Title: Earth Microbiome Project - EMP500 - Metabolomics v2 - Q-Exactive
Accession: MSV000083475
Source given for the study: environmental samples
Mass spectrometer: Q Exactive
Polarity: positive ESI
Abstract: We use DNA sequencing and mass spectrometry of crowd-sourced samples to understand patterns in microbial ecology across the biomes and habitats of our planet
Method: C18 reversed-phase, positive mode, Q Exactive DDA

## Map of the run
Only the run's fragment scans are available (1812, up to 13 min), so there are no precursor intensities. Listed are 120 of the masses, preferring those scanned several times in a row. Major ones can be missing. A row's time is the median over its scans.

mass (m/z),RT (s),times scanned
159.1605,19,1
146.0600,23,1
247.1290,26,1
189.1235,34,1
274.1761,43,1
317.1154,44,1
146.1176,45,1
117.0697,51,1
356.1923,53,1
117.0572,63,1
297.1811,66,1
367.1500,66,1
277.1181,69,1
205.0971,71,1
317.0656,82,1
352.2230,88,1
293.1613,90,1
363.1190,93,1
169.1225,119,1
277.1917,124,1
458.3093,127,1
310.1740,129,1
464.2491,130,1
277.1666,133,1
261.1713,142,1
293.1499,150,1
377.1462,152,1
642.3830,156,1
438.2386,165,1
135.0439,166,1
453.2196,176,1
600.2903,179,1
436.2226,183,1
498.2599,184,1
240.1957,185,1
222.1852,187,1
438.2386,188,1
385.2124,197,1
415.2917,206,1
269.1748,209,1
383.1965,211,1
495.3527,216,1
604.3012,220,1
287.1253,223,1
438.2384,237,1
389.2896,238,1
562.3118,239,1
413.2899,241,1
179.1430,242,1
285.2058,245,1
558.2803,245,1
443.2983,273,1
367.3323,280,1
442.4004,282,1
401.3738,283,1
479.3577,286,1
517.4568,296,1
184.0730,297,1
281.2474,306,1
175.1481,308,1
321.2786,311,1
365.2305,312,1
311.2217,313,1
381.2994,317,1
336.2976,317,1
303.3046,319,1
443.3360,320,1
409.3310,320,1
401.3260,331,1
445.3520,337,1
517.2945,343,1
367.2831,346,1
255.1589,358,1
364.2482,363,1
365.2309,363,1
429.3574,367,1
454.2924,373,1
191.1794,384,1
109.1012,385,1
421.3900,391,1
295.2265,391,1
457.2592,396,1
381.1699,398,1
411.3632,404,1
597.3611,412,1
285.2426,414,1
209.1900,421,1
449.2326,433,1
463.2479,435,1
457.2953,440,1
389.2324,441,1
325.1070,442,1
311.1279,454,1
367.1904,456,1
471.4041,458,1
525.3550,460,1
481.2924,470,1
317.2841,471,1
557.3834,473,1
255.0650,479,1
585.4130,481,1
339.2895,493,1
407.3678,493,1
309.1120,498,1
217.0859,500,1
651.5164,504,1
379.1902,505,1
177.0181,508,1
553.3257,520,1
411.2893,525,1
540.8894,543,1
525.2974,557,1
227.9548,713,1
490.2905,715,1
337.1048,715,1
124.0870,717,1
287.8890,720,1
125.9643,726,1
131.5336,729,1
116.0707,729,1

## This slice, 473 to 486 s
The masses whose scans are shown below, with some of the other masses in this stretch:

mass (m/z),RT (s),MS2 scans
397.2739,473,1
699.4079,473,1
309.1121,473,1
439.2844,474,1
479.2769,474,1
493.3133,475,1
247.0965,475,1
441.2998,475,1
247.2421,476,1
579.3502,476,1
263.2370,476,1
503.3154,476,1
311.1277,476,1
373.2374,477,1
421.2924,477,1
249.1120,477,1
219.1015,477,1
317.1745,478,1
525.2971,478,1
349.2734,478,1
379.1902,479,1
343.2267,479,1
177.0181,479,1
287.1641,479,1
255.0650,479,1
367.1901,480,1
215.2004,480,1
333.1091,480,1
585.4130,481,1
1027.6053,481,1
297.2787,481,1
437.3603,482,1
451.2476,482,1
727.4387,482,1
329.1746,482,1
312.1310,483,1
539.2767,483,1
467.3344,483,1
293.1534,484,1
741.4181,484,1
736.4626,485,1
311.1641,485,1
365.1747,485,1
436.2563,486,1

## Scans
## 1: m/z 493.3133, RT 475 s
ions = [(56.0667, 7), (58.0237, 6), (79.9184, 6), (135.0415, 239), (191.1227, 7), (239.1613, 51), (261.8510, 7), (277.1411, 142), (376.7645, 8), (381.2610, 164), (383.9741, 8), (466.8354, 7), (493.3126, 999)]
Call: Candidate ion formulas, none certain: C26H46NaO7+ 0.41.

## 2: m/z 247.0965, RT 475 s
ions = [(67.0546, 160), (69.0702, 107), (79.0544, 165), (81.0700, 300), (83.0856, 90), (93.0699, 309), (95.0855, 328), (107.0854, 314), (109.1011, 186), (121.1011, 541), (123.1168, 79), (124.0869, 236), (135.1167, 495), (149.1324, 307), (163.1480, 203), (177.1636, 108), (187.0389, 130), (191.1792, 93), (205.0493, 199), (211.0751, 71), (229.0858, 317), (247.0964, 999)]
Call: Composition C14H15O4+; not identified further.
Peak formulas, by exact mass: 67.0546: C5H7+ | 69.0702: C5H9+ | 79.0544: C6H7+ | 81.0700: C6H9+ | 83.0856: C6H11+ | 93.0699: C7H9+ | 95.0855: C7H11+ | 107.0854: C8H11+ | 187.0389: C11H7O3+ (loss of C3H8O) | 205.0493: C11H9O4+ (loss of C3H6) | 211.0751: C14H11O2+ (loss of 2 H2O) | 229.0858: C14H13O3+ (loss of H2O) | 247.0964: C14H15O4+ (precursor)

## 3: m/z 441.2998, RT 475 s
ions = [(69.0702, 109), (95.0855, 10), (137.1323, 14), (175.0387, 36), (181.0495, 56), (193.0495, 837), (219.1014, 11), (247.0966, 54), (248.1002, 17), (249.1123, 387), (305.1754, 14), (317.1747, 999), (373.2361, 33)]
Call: Composition C28H41O4+; not identified further.
Peak formulas, by exact mass: 69.0702: C5H9+ | 181.0495: C9H9O4+ | 193.0495: C10H9O4+ | 247.0966: C14H15O4+ | 249.1123: C14H17O4+ | 317.1747: C19H25O4+

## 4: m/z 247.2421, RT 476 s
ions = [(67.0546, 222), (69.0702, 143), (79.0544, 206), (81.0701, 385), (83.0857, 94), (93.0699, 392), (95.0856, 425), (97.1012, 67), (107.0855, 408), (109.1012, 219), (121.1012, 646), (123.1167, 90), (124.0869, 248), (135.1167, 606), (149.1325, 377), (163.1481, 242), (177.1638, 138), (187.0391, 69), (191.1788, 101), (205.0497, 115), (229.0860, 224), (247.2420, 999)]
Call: Composition C18H31+; not identified further.
Peak formulas, by exact mass: 67.0546: C5H7+ | 69.0702: C5H9+ | 79.0544: C6H7+ | 81.0701: C6H9+ | 83.0857: C6H11+ | 93.0699: C7H9+ | 95.0856: C7H11+ | 97.1012: C7H13+ | 107.0855: C8H11+ | 109.1012: C8H13+ | 149.1325: C11H17+ (loss of C7H14) | 163.1481: C12H19+ (loss of C6H12) | 177.1638: C13H21+ (loss of C5H10) | 191.1788: C14H23+ (loss of C4H8) | 247.2420: C18H31+ (precursor)

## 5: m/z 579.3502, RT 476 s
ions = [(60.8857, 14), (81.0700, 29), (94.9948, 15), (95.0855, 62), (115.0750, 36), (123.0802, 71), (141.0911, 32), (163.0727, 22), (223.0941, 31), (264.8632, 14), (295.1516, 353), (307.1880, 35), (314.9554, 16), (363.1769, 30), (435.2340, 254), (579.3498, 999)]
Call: Tentative composition C30H52NaO9+. Another ion of the same compound would help confirm this.
Peak formulas, by exact mass: 81.0700: C6H9+ | 95.0855: C7H11+ | 115.0750: C6H11O2+ | 123.0802: C8H11O+ | 141.0911: C8H13O2+ | 163.0727: C8H12NaO2+ | 223.0941: C10H16NaO4+ | 295.1516: C14H24NaO5+ | 307.1880: C16H28NaO4+ | 363.1769: C18H28NaO6+ | 435.2340: C22H36NaO7+ | 579.3498: C30H52NaO9+ (precursor)

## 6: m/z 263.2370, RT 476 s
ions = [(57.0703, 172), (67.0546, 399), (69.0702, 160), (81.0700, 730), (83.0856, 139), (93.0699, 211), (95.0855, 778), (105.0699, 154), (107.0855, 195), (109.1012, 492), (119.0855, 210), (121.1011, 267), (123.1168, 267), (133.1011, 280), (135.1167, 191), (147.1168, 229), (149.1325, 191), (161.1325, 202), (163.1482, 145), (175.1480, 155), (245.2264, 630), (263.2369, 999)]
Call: Composition C18H31O+; not identified further. Likely class: Fatty Acyls.
Peak formulas, by exact mass: 57.0703: C4H9+ | 67.0546: C5H7+ | 69.0702: C5H9+ | 81.0700: C6H9+ | 83.0856: C6H11+ | 93.0699: C7H9+ | 95.0855: C7H11+ | 105.0699: C8H9+ | 107.0855: C8H11+ | 109.1012: C8H13+ | 119.0855: C9H11+ | 147.1168: C11H15+ | 149.1325: C11H17+ | 161.1325: C12H17+ | 163.1482: C12H19+ | 175.1480: C13H19+ (loss of C5H12O) | 245.2264: C18H29+ (loss of H2O) | 263.2369: C18H31O+ (precursor)

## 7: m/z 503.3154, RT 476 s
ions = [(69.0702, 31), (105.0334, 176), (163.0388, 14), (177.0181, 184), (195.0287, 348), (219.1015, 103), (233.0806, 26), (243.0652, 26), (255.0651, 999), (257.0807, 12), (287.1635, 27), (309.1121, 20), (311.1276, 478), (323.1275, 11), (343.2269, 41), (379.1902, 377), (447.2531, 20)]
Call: Tentative composition C33H43O4+.
Peak formulas, by exact mass: 105.0334: C7H5O+ | 177.0181: C9H5O4+ | 219.1015: C13H15O3+ | 255.0651: C15H11O4+ | 311.1276: C19H19O4+ | 343.2269: C22H31O3+ | 379.1902: C24H27O4+

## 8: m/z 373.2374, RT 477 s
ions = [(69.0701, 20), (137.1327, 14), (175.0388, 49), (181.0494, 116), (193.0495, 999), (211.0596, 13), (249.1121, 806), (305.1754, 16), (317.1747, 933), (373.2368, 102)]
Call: Composition C23H33O4+; not identified further.
Peak formulas, by exact mass: 175.0388: C10H7O3+ | 181.0494: C9H9O4+ | 193.0495: C10H9O4+ | 249.1121: C14H17O4+ | 317.1747: C19H25O4+ (loss of C4H8) | 373.2368: C23H33O4+ (precursor)

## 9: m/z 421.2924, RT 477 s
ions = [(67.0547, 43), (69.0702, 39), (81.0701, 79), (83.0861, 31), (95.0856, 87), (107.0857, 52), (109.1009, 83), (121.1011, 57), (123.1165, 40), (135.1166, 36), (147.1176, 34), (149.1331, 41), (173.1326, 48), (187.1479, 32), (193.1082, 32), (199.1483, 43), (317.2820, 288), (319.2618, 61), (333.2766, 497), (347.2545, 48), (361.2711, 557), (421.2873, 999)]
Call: Precursor loses C2H4O2 to 361.2711. By mass alone: 173.1326 C13H17+, 109.1009 C8H13+, 107.0857 C8H11+, 95.0856 C7H11+, 81.0701 C6H9+, 69.0702 C5H9+, 67.0547 C5H7+.

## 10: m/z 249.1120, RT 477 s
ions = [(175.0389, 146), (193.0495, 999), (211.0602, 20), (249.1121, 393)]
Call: Composition C14H17O4+; not identified further.
Peak formulas, by exact mass: 175.0389: C10H7O3+ (loss of C4H10O) | 193.0495: C10H9O4+ (loss of C4H8) | 249.1121: C14H17O4+ (precursor)

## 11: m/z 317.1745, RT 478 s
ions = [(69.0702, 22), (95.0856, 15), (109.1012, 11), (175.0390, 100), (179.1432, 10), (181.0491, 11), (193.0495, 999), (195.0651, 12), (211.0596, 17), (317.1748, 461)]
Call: Composition C19H25O4+; not identified further.
Peak formulas, by exact mass: 175.0390: C10H7O3+ | 193.0495: C10H9O4+ | 317.1748: C19H25O4+ (precursor)

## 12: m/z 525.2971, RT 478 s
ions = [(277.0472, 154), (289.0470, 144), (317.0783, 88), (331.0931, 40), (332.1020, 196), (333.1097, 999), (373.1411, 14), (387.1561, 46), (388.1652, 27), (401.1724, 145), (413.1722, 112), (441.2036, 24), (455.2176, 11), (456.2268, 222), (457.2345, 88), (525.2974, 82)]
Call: Likely formula C33H42O4 ([M+Na]+, ion C33H42NaO4+).
Peak formulas, by exact mass: 277.0472: C15H10NaO4+ | 289.0470: C16H10NaO4+ | 317.0783: C18H14NaO4+ | 331.0931: C19H16NaO4+ | 332.1020: C19H17NaO4+• | 333.1097: C19H18NaO4+ | 387.1561: C23H24NaO4+ | 401.1724: C24H26NaO4+ | 413.1722: C25H26NaO4+ | 456.2268: C28H33NaO4+• | 457.2345: C28H34NaO4+ (loss of C5H8) | 525.2974: C33H42NaO4+ (precursor)
Structure candidates for C33H42O4 [M+Na]+, most likely first: Nemorosone, CC(C)=CCC1=C(O)C2(CC=C(C)C)CC(CC=C(C)C)C(C)(C)C(C(=O)c3ccccc3)(C1=O)C2=O (7%) | 7-epiclusianone, CC(C)=CCC1CC2(CC=C(C)C)C(=O)C(C(=O)c3ccccc3)=C(O)C(CC=C(C)C)(C2=O)C1(C)C (4%) | not listed (89%)

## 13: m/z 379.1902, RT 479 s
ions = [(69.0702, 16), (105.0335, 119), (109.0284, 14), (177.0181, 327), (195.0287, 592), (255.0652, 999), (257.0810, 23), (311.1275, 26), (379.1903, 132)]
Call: Tentative composition C24H27O4+.
Peak formulas, by exact mass: 105.0335: C7H5O+ | 177.0181: C9H5O4+ | 255.0652: C15H11O4+ | 379.1903: C24H27O4+ (precursor)

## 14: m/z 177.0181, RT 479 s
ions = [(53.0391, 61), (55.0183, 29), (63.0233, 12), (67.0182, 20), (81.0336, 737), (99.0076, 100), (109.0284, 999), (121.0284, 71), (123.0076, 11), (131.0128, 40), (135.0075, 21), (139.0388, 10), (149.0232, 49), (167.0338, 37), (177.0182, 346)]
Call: Composition C9H5O4+; not identified further.
Peak formulas, by exact mass: 121.0284: C7H5O2+ (loss of C2O2) | 149.0232: C8H5O3+ (loss of CO) | 177.0182: C9H5O4+ (precursor)

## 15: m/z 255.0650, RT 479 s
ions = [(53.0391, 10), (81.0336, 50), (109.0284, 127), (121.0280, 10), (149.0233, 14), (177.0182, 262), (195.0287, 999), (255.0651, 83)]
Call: Precursor loses C6H6 to 177.0182. By mass alone: 109.0284 C6H5O2+, 81.0336 C5H5O+.

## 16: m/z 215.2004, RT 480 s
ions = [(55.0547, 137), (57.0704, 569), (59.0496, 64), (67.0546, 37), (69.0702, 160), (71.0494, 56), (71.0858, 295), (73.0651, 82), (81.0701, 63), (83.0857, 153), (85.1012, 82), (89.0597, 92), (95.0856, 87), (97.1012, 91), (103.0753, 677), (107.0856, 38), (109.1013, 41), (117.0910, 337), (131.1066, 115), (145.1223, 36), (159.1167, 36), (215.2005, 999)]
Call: Likely formula C13H26O2 ([M+H]+, ion C13H27O2+). Likely class: Fatty Acyls.
Peak formulas, by exact mass: 55.0547: C4H7+ | 57.0704: C4H9+ | 59.0496: C3H7O+ | 67.0546: C5H7+ | 69.0702: C5H9+ | 71.0494: C4H7O+ | 71.0858: C5H11+ | 73.0651: C4H9O+ | 81.0701: C6H9+ | 83.0857: C6H11+ | 85.1012: C6H13+ | 95.0856: C7H11+ | 97.1012: C7H13+ | 103.0753: C5H11O2+ | 107.0856: C8H11+ | 109.1013: C8H13+ | 117.0910: C6H13O2+ (loss of C7H14) | 131.1066: C7H15O2+ (loss of C6H12) | 145.1223: C8H17O2+ (loss of C5H10) | 215.2005: C13H27O2+ (precursor)
Structure candidates for C13H26O2 [M+H]+, most likely first: Methyl laurate, CCCCCCCCCCCC(=O)OC (36%) | not listed (64%)

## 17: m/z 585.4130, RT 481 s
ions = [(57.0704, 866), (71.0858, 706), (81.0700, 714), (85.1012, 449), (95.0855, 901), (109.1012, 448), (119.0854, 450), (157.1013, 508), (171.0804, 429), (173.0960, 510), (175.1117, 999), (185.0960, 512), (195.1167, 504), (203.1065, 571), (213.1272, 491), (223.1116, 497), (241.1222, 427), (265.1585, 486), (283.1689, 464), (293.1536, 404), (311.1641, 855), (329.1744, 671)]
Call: Tentative composition C36H57O6+. Another ion of the same compound would help confirm this.
Peak formulas, by exact mass: 57.0704: C4H9+ | 71.0858: C5H11+ | 81.0700: C6H9+ | 85.1012: C6H13+ | 95.0855: C7H11+ | 109.1012: C8H13+ | 119.0854: C9H11+ | 157.1013: C12H13+ | 171.0804: C12H11O+ | 173.0960: C12H13O+ | 175.1117: C12H15O+ | 185.0960: C13H13O+ | 195.1167: C15H15+ | 203.1065: C13H15O2+ | 213.1272: C15H17O+ | 223.1116: C16H15O+ | 241.1222: C16H17O2+ | 265.1585: C19H21O+ | 283.1689: C19H23O2+ | 293.1536: C20H21O2+ | 311.1641: C20H23O3+ | 329.1744: C20H25O4+

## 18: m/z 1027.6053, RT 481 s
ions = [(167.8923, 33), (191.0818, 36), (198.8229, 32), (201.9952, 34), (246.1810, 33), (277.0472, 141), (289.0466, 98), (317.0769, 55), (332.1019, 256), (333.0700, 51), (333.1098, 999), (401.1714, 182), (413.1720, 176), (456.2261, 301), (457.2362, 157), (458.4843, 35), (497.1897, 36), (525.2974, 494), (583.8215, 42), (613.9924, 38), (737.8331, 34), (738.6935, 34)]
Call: Appears at about the same time as scan 12, and together they fit one molecule, C33H42O4, as [M+Na]+ there and [2M+Na]+ here. The ion is then C66H84NaO8+.
Peak formulas, by exact mass: 277.0472: C15H10NaO4+ | 289.0466: C16H10NaO4+ | 332.1019: C19H17NaO4+• | 333.1098: C19H18NaO4+ | 401.1714: C24H26NaO4+ | 413.1720: C25H26NaO4+ | 456.2261: C28H33NaO4+•

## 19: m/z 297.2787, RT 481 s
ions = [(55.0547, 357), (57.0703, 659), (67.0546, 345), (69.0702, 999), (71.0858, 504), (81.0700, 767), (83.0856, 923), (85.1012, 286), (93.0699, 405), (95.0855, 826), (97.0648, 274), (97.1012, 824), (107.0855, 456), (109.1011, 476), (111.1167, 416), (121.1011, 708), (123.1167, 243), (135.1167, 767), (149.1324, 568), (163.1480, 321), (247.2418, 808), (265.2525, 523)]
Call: Tentatively the lipid FA 18:1 methyl ester (C19H36O2, [M+H]+).
Peak formulas, by exact mass: 55.0547: C4H7+ | 57.0703: C4H9+ | 67.0546: C5H7+ | 69.0702: C5H9+ | 71.0858: C5H11+ | 81.0700: C6H9+ | 83.0856: C6H11+ | 85.1012: C6H13+ | 93.0699: C7H9+ | 95.0855: C7H11+ | 97.0648: C6H9O+ | 97.1012: C7H13+ | 107.0855: C8H11+ | 109.1011: C8H13+ | 111.1167: C8H15+ | 149.1324: C11H17+ | 163.1480: C12H19+ | 247.2418: C18H31+ | 265.2525: C18H33O+ (loss of CH4O)

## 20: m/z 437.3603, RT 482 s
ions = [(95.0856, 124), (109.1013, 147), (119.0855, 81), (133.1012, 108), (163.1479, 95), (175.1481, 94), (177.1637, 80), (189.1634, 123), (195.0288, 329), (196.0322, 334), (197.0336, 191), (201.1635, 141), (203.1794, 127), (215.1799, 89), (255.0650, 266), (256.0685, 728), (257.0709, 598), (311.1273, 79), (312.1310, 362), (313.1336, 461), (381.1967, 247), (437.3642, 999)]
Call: By mass alone: 163.1479 C12H19+, 119.0855 C9H11+, 109.1013 C8H13+, 95.0856 C7H11+.

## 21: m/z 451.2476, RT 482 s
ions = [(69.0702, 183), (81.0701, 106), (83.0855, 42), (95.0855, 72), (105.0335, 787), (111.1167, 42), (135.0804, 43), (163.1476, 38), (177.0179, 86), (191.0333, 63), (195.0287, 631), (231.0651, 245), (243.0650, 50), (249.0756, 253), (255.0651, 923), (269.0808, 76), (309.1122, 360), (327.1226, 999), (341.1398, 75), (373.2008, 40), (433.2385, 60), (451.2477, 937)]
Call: Tentative composition C28H35O5+. Likely class: Benzene and substituted derivatives.
Peak formulas, by exact mass: 69.0702: C5H9+ | 81.0701: C6H9+ | 83.0855: C6H11+ | 95.0855: C7H11+ | 105.0335: C7H5O+ | 111.1167: C8H15+ | 135.0804: C9H11O+ | 177.0179: C9H5O4+ | 191.0333: C10H7O4+ | 195.0287: C9H7O5+ | 231.0651: C13H11O4+ | 243.0650: C14H11O4+ | 249.0756: C13H13O5+ | 255.0651: C15H11O4+ | 269.0808: C16H13O4+ | 309.1122: C19H17O4+ | 327.1226: C19H19O5+ | 373.2008: C22H29O5+ (loss of C6H6) | 433.2385: C28H33O4+ (loss of H2O) | 451.2477: C28H35O5+ (precursor)

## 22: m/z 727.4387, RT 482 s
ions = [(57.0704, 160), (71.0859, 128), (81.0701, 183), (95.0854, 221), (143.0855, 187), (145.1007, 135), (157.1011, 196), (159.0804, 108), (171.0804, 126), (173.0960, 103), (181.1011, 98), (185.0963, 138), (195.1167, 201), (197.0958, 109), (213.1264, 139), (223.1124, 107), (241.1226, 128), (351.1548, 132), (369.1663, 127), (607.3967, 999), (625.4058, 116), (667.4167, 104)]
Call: [M+Na]+ of C40H64O10; a weak lead is C=CC(=CCC1(C)C(C)C(O)C(OC(=O)CCCCCCCCCCCCCCC)C23C(=CC(O)CC12)C(OC(C)=O)OC3OC(C)=O)CO or something close to it.
Peak formulas, by exact mass: 57.0704: C4H9+ | 71.0859: C5H11+ | 81.0701: C6H9+ | 95.0854: C7H11+ | 143.0855: C11H11+ | 145.1007: C11H13+ | 157.1011: C12H13+ | 159.0804: C11H11O+ | 171.0804: C12H11O+ | 173.0960: C12H13O+ | 181.1011: C14H13+ | 185.0963: C13H13O+ | 195.1167: C15H15+ | 197.0958: C14H13O+ | 213.1264: C15H17O+ | 223.1124: C16H15O+ | 241.1226: C16H17O2+ | 369.1663: C20H26NaO5+ | 607.3967: C36H56NaO6+ | 625.4058: C36H58NaO7+ | 667.4167: C38H60NaO8+ (loss of C2H4O2)
Structure candidates for C40H64O10 [M+Na]+, most likely first: C=CC(=CCC1(C)C(C)C(O)C(OC(=O)CCCCCCCCCCCCCCC)C23C(=CC(O)CC12)C(OC(C)=O)OC3OC(C)=O)CO (17%) | C=CC(=CCC1(C)C(C)C(OC(=O)CCCCCCCCCCCCCCC)C(O)C23C(=CC(O)CC12)C(OC(C)=O)OC3OC(C)=O)CO (16%) | not listed (67%)

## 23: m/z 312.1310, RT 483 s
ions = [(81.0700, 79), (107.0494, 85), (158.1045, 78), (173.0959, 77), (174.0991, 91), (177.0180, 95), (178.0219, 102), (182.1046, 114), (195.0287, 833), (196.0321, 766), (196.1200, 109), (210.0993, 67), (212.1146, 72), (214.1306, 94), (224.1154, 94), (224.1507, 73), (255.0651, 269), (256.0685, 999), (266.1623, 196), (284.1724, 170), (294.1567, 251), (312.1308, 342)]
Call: Precursor loses C4H8 to 256.0685. By mass alone: 107.0494 C7H7O+, 81.0700 C6H9+.

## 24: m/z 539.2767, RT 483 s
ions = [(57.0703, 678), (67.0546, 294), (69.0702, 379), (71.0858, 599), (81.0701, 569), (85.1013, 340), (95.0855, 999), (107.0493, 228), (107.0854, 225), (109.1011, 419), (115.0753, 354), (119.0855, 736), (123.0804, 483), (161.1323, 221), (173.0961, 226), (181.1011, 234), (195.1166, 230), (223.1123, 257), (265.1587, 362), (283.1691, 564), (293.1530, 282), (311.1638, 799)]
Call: Likely formula C33H40O5 ([M+Na]+, ion C33H40NaO5+). Another ion of the same compound would help confirm this.
Peak formulas, by exact mass: 57.0703: C4H9+ | 67.0546: C5H7+ | 69.0702: C5H9+ | 71.0858: C5H11+ | 81.0701: C6H9+ | 85.1013: C6H13+ | 95.0855: C7H11+ | 107.0493: C7H7O+ | 107.0854: C8H11+ | 109.1011: C8H13+ | 115.0753: C6H11O2+ | 119.0855: C9H11+ | 123.0804: C8H11O+ | 161.1323: C12H17+ | 173.0961: C12H13O+ | 181.1011: C14H13+ | 195.1166: C15H15+ | 223.1123: C16H15O+ | 265.1587: C19H21O+ | 283.1691: C19H23O2+ | 293.1530: C20H21O2+ | 311.1638: C20H23O3+

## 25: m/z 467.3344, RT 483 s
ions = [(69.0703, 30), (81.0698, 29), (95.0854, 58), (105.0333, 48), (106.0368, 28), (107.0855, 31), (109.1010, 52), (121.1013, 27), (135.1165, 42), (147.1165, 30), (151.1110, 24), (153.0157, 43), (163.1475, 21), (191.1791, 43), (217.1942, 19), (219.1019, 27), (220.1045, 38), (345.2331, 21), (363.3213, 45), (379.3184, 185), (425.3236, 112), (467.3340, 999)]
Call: Precursor loses C2H2O to 425.3236. By mass alone: 147.1165 C11H15+, 109.1010 C8H13+, 107.0855 C8H11+, 95.0854 C7H11+, 81.0698 C6H9+, 69.0703 C5H9+.

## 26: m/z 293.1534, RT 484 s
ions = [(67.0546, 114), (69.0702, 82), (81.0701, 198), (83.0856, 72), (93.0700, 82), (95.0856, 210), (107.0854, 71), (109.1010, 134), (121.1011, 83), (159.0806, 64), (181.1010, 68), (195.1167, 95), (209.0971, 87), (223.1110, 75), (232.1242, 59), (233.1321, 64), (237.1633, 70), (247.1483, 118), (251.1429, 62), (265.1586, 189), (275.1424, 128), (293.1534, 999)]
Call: Composition C20H21O2+; not identified further.
Peak formulas, by exact mass: 67.0546: C5H7+ | 69.0702: C5H9+ | 81.0701: C6H9+ | 83.0856: C6H11+ | 93.0700: C7H9+ | 95.0856: C7H11+ | 107.0854: C8H11+ | 109.1010: C8H13+ | 159.0806: C11H11O+ | 181.1010: C14H13+ | 195.1167: C15H15+ (loss of C5H6O2) | 223.1110: C16H15O+ (loss of C4H6O) | 232.1242: C18H16+• | 233.1321: C18H17+ (loss of C2H4O2) | 237.1633: C18H21+ (loss of C2O2) | 247.1483: C19H19+ (loss of CH2O2) | 251.1429: C18H19O+ (loss of C2H2O) | 265.1586: C19H21O+ (loss of CO) | 275.1424: C20H19O+ (loss of H2O) | 293.1534: C20H21O2+ (precursor)

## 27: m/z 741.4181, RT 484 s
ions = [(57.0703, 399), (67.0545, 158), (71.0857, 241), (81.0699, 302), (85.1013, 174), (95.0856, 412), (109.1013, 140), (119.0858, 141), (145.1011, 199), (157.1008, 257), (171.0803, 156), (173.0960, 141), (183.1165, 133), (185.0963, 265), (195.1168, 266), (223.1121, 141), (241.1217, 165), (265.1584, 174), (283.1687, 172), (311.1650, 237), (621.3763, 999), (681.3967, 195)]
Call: Precursor loses C2H4O2 to 681.3967. By mass alone: 157.1008 C12H13+, 145.1011 C11H13+, 119.0858 C9H11+, 109.1013 C8H13+, 95.0856 C7H11+, 85.1013 C6H13+, 81.0699 C6H9+, 71.0857 C5H11+, 67.0545 C5H7+, 57.0703 C4H9+. Candidate ion formulas, none certain: C35H66O14P+ 0.32; C40H62NaO11+ 0.14.

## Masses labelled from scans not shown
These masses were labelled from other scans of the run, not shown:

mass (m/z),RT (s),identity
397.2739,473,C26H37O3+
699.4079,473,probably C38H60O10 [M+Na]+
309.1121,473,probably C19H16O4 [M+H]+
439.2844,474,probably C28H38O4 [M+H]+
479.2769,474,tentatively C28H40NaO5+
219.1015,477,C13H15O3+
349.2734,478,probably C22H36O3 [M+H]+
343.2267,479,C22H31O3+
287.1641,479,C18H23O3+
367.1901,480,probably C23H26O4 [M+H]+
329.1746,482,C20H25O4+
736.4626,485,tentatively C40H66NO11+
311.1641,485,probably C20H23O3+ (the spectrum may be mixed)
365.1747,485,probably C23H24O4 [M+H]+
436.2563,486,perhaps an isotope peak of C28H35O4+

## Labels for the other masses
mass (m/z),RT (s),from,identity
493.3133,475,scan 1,unassigned
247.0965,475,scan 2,C14H15O4+
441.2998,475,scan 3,C28H41O4+
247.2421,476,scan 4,C18H31+
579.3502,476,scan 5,tentatively C30H52NaO9+
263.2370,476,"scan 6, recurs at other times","C18H31O+ (perhaps background, or a peak's tail)"
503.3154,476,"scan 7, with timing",probably [M+H]+ of the molecule that gives 525.2971 (C33H42O4)
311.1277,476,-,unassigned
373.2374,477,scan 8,C23H33O4+
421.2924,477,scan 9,unassigned
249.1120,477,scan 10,C14H17O4+
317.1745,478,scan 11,C19H25O4+
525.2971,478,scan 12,probably C33H42O4 [M+Na]+
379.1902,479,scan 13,tentatively C24H27O4+
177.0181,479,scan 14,C9H5O4+
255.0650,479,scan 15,unassigned
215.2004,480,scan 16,probably C13H26O2 [M+H]+
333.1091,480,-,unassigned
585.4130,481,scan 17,tentatively C36H57O6+
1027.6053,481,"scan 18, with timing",probably [2M+Na]+ of the molecule that gives 525.2971 (C33H42O4)
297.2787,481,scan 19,"tentatively FA 18:1 methyl ester, C19H36O2 [M+H]+"
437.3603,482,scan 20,unassigned
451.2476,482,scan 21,tentatively C28H35O5+
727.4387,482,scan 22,"tentatively C=CC(=CCC1(C)C(C)C(O)C(OC(=O)CCCCCCCCCCCCCCC)C23C(=CC(O)CC12)C(OC(C)=O)OC3OC(C)=O)CO or an isomer, C40H64O10 [M+Na]+"
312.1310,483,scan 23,unassigned
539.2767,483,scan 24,probably C33H40O5 [M+Na]+
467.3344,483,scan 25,unassigned
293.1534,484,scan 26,C20H21O2+
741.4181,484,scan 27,unassigned

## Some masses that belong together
- At 478 s, 3 masses probably come from one molecule, C33H42O4: 525.2971 [M+Na]+, 503.3154 [M+H]+ and 1027.6053 [2M+Na]+.